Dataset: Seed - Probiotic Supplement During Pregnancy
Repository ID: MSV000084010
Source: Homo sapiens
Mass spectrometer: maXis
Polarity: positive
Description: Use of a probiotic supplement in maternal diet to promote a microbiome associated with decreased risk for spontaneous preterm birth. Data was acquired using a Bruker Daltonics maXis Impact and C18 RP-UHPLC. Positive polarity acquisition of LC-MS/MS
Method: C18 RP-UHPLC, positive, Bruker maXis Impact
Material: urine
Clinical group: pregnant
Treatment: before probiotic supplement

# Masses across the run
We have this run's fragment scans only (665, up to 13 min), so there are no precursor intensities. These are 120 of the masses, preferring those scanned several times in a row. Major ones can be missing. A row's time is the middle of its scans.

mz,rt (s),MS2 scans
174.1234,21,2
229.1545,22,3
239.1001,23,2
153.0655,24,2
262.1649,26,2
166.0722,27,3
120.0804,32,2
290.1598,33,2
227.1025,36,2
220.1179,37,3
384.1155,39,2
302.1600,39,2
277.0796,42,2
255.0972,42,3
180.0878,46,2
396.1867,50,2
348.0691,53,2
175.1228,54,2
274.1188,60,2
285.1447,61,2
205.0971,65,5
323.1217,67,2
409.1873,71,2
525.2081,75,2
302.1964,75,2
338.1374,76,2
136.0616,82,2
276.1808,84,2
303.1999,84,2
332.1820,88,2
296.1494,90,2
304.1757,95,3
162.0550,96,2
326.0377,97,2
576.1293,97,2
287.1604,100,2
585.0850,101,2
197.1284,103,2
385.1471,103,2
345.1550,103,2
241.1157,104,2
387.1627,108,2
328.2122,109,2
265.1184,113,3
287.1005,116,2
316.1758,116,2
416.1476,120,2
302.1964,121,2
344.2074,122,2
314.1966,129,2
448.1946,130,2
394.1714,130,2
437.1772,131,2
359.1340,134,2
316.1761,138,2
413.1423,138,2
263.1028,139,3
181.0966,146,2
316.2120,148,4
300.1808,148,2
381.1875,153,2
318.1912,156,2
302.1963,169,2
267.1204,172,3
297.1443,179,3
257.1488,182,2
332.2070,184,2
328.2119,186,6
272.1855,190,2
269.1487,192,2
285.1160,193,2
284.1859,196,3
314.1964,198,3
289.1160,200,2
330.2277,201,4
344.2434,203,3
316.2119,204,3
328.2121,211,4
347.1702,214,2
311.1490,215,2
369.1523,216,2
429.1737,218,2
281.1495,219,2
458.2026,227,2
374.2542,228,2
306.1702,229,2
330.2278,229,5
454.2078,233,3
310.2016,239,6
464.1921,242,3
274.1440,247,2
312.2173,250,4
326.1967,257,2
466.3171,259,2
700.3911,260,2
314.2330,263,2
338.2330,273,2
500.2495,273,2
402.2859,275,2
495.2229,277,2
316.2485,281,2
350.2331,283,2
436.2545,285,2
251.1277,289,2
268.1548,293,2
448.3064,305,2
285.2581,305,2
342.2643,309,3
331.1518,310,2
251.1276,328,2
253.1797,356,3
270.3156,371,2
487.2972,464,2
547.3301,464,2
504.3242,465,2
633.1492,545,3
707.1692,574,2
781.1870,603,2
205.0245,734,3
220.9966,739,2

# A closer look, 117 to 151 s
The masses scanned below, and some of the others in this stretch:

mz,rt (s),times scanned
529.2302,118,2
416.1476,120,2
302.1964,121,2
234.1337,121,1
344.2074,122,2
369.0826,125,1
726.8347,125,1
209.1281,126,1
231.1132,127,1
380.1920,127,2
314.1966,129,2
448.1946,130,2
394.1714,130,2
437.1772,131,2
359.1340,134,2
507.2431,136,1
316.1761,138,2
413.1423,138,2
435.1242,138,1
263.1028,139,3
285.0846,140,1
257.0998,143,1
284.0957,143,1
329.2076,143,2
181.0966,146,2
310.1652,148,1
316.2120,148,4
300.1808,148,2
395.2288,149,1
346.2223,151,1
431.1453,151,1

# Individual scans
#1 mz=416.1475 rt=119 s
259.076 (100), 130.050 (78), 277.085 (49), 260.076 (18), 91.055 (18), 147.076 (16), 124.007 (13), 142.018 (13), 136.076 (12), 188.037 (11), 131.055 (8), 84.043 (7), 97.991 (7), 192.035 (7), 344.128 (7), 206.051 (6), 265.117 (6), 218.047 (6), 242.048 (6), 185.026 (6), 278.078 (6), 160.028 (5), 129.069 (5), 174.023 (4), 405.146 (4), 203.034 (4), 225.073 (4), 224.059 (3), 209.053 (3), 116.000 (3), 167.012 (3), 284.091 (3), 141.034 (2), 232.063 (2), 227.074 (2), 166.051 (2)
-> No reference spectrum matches. No formula scored well. By mass alone: 147.076 C5H11N2O3+, 136.076 C8H10NO+, 130.050 C5H8NO3+, 91.055 C7H7+. Possible markers: 91.055 (benzyl or tropylium).

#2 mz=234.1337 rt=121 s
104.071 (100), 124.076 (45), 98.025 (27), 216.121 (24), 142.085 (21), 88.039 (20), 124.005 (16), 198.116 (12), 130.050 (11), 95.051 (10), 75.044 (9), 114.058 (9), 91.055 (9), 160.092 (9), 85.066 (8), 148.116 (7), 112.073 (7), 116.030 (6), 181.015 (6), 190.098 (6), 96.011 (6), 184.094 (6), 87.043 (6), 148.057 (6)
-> Tentative composition C10H20NO5+. The call may need more than this one scan.
Peak formulas, by exact mass: 75.044 = C3H7O2+; 87.043 = C4H7O2+; 88.039 = C3H6NO2+; 104.071 = C4H10NO2+; 124.076 = C7H10NO+; 130.050 = C5H8NO3+
Ranked candidates for C10H19NO5 [M+H]+: Hopantenic acid, CC(C)(CO)C(O)C(=O)NCCCC(=O)O: 0.14; Methyl pantothenate, COC(=O)CCNC(=O)C(O)C(C)(C)CO: 0.06; other: 0.80

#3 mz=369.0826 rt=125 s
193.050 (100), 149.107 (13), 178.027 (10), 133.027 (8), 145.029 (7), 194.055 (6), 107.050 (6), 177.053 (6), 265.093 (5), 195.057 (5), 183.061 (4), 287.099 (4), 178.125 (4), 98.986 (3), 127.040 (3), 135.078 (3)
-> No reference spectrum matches. No formula scored well. Neutral losses: C6H8O6 to 193.050. By mass alone: 149.107 C9H13N2+.

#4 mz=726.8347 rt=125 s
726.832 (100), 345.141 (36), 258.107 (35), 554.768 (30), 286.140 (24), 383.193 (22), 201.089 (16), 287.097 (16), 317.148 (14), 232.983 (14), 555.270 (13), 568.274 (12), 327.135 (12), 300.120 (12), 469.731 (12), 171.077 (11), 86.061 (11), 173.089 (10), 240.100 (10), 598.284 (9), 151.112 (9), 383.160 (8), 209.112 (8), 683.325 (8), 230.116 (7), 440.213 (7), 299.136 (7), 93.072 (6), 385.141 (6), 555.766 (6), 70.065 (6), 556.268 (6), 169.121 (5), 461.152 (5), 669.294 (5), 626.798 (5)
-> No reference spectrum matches. No formula scored well. By mass alone: 86.061 C4H8NO+, 70.065 C4H8N+. Possible markers: 70.065 (proline immonium).

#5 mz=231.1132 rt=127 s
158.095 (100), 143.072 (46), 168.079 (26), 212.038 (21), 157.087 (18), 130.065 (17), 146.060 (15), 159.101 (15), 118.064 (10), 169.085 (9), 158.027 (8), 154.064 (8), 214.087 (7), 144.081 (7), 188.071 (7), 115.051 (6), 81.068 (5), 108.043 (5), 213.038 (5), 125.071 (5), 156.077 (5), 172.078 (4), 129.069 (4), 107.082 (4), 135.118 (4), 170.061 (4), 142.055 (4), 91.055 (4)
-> Ion formula C13H15N2O2+; adduct and structure open. A better scan would help confirm this.

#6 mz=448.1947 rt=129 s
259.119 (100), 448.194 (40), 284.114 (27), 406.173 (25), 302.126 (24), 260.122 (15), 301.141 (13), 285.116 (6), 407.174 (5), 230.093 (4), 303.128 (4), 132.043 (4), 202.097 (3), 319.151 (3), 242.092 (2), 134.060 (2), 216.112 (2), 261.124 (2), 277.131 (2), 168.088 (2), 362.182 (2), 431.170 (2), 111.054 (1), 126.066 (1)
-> [M+H]+ of C19H25N7O6; best candidate, uncertain: NC1=NC2NCC(CNc3ccc(C(=O)NC(CCC(=O)O)C(=O)O)cc3)NC2C(=O)N1. Likely class: Carboxylic acids and derivatives.
Peak formulas, by exact mass: 259.119 = C13H15N4O2+; 284.114 = C14H14N5O2+; 301.141 = C14H17N6O2+; 406.173 = C18H24N5O6+ (loss of CH2N2); 448.194 = precursor
Ranked candidates for C19H25N7O6 [M+H]+: NC1=NC2NCC(CNc3ccc(C(=O)NC(CCC(=O)O)C(=O)O)cc3)NC2C(=O)N1: 0.59; other: 0.41

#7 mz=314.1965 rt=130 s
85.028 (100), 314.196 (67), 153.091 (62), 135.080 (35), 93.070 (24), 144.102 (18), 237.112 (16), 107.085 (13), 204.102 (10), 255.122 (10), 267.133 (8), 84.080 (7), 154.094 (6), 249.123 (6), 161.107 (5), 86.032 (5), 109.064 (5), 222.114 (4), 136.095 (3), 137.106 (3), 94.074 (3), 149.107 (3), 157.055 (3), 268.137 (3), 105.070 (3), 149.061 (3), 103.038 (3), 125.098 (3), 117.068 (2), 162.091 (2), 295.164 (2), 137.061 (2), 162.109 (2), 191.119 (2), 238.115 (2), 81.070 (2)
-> Fragments are those of a acylcarnitine. Mass fits CAR 9:2;O, C16H27NO5, as [M+H]+.
Peak formulas, by exact mass: 84.080 = C5H10N+; 85.028 = C4H5O2+; 93.070 = C7H9+; 107.085 = C8H11+; 109.064 = C7H9O+; 135.080 = C9H11O+; 144.102 = C7H14NO2+; 153.091 = C9H13O2+; 237.112 = C13H17O4+; 255.122 = C13H19O5+ (loss of C3H9N); 314.196 = precursor

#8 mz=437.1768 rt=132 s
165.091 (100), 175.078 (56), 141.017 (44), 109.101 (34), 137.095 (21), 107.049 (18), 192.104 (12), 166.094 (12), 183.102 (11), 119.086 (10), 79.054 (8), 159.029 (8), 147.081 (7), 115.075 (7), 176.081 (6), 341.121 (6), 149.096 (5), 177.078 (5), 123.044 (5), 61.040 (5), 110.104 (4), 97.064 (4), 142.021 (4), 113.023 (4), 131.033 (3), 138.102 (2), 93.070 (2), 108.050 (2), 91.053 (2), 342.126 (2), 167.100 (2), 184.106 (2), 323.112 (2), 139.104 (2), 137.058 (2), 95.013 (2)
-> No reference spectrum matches. No formula scored well. By mass alone: 149.096 C10H13O+, 119.086 C9H11+, 115.075 C6H11O2+, 109.101 C8H13+, 107.049 C7H7O+, 79.054 C6H7+.

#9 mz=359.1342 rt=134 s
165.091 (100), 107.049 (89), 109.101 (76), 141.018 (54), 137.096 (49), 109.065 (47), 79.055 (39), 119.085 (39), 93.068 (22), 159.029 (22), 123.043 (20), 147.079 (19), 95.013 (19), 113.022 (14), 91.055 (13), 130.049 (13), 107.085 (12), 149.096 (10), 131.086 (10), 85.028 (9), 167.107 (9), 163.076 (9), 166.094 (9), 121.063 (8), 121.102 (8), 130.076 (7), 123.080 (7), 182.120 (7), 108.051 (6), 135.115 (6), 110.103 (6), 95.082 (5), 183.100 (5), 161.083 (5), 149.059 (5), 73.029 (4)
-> Likely formula C16H22O9 ([M+H]+, ion C16H23O9+).
Peak formulas, by exact mass: 73.029 = C3H5O2+; 79.055 = C6H7+; 85.028 = C4H5O2+; 91.055 = C7H7+; 95.013 = C5H3O2+; 107.049 = C7H7O+; 107.085 = C8H11+; 109.065 = C7H9O+; 109.101 = C8H13+; 119.085 = C9H11+; 121.102 = C9H13+; 123.043 = C7H7O2+; 123.080 = C8H11O+; 137.096 = C9H13O+; 141.018 = C6H5O4+; 149.059 = C9H9O2+; 149.096 = C10H13O+; 159.029 = C6H7O5+; 165.091 = C10H13O2+; 167.107 = C10H15O2+; 183.100 = C10H15O3+

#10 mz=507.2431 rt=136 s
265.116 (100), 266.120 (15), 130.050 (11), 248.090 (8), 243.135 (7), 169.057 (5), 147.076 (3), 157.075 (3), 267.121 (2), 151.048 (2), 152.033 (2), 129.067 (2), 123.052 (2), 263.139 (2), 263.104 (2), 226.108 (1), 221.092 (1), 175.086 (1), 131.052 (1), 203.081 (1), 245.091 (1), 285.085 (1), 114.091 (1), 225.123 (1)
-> Tentative composition C22H36N4NaO8+. Likely class: Carboxylic acids and derivatives.
Peak formulas, by exact mass: 130.050 = C5H8NO3+; 243.135 = C14H20NaO2+; 265.116 = C11H18N2NaO4+

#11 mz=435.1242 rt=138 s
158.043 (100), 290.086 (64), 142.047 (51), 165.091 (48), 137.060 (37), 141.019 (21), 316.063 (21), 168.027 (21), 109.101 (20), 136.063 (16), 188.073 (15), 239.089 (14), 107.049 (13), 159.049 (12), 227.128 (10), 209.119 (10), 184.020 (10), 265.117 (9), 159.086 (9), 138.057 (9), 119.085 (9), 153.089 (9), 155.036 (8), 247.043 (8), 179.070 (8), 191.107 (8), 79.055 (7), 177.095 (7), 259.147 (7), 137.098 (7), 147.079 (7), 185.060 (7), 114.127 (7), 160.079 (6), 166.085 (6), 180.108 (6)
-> [M+Na]+ of C15H20N6O8; best candidate, uncertain: N6-Threonylcarbamoyladenosine, CC(O)C(NC(=O)Nc1ncnc2c1ncn2C1OC(CO)C(O)C1O)C(=O)O.
Peak formulas, by exact mass: 107.049 = C7H7O+; 109.101 = C8H13+; 114.127 = C7H16N+; 119.085 = C9H11+; 136.063 = C7H8N2O+•; 137.060 = C8H9O2+; 141.019 = C6H5O4+; 142.047 = C4H9NNaO3+; 165.091 = C10H13O2+; 166.085 = C9H12NO2+; 168.027 = C5H7NNaO4+; 179.070 = C10H11O3+
Ranked candidates for C15H20N6O8 [M+Na]+: N6-Threonylcarbamoyladenosine, CC(O)C(NC(=O)Nc1ncnc2c1ncn2C1OC(CO)C(O)C1O)C(=O)O: 0.64; other: 0.36

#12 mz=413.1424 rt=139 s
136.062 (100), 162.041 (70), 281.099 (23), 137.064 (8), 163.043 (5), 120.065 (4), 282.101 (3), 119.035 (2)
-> Appears at about the same time as scan 11, and the two masses fit one molecule, C15H20N6O8, as [M+Na]+ there and [M+H]+ here. Neutral formula C15H20N6O8 ([M+H]+); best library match N6-Threonylcarbamoyladenosine, SMILES CC(O)C(NC(=O)Nc1ncnc2c1ncn2C1OC(CO)C(O)C1O)C(=O)O.
Peak formulas, by exact mass: 119.035 = C5H3N4+; 120.065 = C4H10NO3+ from *NC(C(=O)O)C(C)O; 136.062 = C5H6N5+ protonated adenine; 162.041 = C6H4N5O+; 281.099 = C10H13N6O4+ from *n1cnc2c(NC(=O)NC(C(=O)O)C(C)O)ncnc21

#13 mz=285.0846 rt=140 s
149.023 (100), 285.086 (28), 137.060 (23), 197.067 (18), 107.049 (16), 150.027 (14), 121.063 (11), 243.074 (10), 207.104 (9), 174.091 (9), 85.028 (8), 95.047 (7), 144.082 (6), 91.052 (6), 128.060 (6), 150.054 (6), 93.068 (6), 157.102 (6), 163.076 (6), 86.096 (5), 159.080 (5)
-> Tentative composition C13H14N2NaO4+.
Peak formulas, by exact mass: 85.028 = C4H5O2+; 95.047 = C4H8NaO+; 107.049 = C7H7O+; 137.060 = C8H9O2+; 149.023 = C8H5O3+; 150.054 = C8H8NO2+; 159.080 = C11H11O+; 174.091 = C11H12NO+; 197.067 = C10H10N2NaO+ (loss of C3H4O3); 243.074 = C11H12N2NaO3+ (loss of C2H2O); 285.086 = precursor

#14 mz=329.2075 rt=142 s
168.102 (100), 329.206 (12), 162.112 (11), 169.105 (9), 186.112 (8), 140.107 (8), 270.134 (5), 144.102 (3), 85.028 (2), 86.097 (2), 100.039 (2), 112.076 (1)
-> Likely formula C16H28N2O5 ([M+H]+, ion C16H29N2O5+).
Peak formulas, by exact mass: 140.107 = C8H14NO+; 162.112 = C7H16NO3+; 168.102 = C9H14NO2+; 186.112 = C9H16NO3+; 270.134 = C13H20NO5+ (loss of C3H9N); 329.206 = precursor
Ranked candidates for C16H28N2O5 [M+H]+: C[N+](C)(C)CC(CC(=O)[O-])OC(=O)CCC(=O)N1CCCCC1 (in silico): 0.18; other: 0.82

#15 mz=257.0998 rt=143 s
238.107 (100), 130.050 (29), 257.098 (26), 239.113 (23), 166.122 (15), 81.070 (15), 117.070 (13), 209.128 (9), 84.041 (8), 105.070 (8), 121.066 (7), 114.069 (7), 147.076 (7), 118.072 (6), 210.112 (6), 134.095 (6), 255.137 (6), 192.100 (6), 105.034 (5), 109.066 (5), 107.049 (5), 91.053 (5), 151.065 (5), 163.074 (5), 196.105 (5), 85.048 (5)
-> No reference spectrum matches. No formula scored well. By mass alone: 147.076 C5H11N2O3+, 117.070 C9H9+, 107.049 C7H7O+, 105.070 C8H9+, 81.070 C6H9+.

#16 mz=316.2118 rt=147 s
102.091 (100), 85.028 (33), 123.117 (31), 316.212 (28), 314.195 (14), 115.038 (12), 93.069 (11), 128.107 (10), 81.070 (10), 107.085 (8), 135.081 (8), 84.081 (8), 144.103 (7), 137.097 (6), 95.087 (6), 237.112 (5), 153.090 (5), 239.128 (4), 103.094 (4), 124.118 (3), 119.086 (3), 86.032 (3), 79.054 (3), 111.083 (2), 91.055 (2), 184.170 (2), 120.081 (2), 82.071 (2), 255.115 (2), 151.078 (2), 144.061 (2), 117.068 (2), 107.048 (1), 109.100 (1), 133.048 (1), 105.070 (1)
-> Likely formula C16H29NO5 ([M+H]+, ion C16H30NO5+).
Peak formulas, by exact mass: 81.070 = C6H9+; 84.081 = C5H10N+; 85.028 = C4H5O2+; 93.069 = C7H9+; 102.091 = C5H12NO+; 107.085 = C8H11+; 115.038 = C5H7O3+; 123.117 = C9H15+; 128.107 = C7H14NO+; 135.081 = C9H11O+; 137.097 = C9H13O+; 153.090 = C9H13O2+; 239.128 = C13H19O4+; 316.212 = precursor
Ranked candidates for C16H29NO5 [M+H]+: CC1(C)CC(OC(=O)CCCC(=O)O)CC(C)(C)N1CCO (in silico): 0.05; COC(=O)CCC(=O)OCCN1C(C)(C)CC(O)CC1(C)C: 0.03; COC(=O)CCC(=O)OC1CC(C)(C)N(CCO)C(C)(C)C1 (in silico): 0.03; other: 0.89

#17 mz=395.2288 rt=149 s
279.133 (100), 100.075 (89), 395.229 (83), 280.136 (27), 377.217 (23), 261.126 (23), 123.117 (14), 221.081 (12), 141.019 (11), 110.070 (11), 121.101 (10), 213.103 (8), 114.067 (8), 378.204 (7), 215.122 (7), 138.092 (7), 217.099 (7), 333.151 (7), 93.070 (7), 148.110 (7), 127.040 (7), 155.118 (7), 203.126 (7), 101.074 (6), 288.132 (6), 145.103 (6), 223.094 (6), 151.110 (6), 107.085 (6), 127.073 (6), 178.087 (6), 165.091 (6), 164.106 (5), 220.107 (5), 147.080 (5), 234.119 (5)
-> Tentative composition C19H31N4O5+.
Peak formulas, by exact mass: 93.070 = C7H9+; 100.075 = C5H10NO+; 107.085 = C8H11+; 110.070 = C5H8N3+; 114.067 = C4H8N3O+; 121.101 = C9H13+; 123.117 = C9H15+; 127.040 = C6H7O3+; 138.092 = C8H12NO+; 141.019 = C6H5O4+; 147.080 = C10H11O+; 155.118 = C8H15N2O+; 164.106 = C10H14NO+; 165.091 = C10H13O2+; 178.087 = C10H12NO2+; 213.103 = C13H13N2O+; 220.107 = C11H14N3O2+; 221.081 = C12H13O4+; 261.126 = C17H15N3+•; 279.133 = C14H19N2O4+; 377.217 = C19H29N4O4+ (loss of H2O); 395.229 = precursor

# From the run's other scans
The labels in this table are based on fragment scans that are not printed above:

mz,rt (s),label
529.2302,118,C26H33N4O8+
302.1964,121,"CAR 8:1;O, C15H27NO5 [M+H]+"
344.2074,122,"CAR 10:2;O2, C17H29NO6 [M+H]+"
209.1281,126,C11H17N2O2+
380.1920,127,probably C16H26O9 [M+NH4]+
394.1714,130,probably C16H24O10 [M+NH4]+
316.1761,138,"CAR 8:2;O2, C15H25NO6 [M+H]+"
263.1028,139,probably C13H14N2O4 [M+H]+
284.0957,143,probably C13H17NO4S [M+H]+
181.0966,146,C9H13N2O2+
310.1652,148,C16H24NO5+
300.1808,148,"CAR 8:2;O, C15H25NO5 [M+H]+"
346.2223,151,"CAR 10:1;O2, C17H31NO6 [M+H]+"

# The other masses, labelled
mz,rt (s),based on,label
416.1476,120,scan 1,unknown
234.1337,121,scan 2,tentatively C10H20NO5+
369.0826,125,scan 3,unknown
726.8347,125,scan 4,unknown
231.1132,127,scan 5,probably C13H15N2O2+
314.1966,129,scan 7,"CAR 9:2;O, C16H27NO5 [M+H]+"
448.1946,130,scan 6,"tentatively NC1=NC2NCC(CNc3ccc(C(=O)NC(CCC(=O)O)C(=O)O)cc3)NC2C(=O)N1, C19H25N7O6 [M+H]+"
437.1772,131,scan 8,unknown
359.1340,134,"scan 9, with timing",probably [M+H-H2O]+ of the molecule that gives 394.1714 (C16H24O10)
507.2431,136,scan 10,tentatively C22H36N4NaO8+
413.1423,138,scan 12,"putatively N6-Threonylcarbamoyladenosine, C15H20N6O8 [M+H]+"
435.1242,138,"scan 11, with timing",probably [M+Na]+ of the molecule that gives 413.1423 (putatively N6-Threonylcarbamoyladenosine)
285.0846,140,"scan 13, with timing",probably [M+Na]+ of the molecule that gives 263.1028 (C13H14N2O4)
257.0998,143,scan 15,unknown
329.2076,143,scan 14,probably C16H28N2O5 [M+H]+
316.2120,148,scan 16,probably C16H29NO5 [M+H]+
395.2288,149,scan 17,tentatively C19H31N4O5+
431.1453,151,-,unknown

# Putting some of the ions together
- At 130 s, 2 masses probably come from one molecule, C16H24O10: 394.1714 [M+NH4]+ and 359.1340 [M+H-H2O]+.
- At 138 s, 2 masses probably come from one molecule, putatively N6-Threonylcarbamoyladenosine (C15H20N6O8): 413.1423 [M+H]+ and 435.1242 [M+Na]+.
- At 139 s, 2 masses probably come from one molecule, C13H14N2O4: 263.1028 [M+H]+ and 285.0846 [M+Na]+.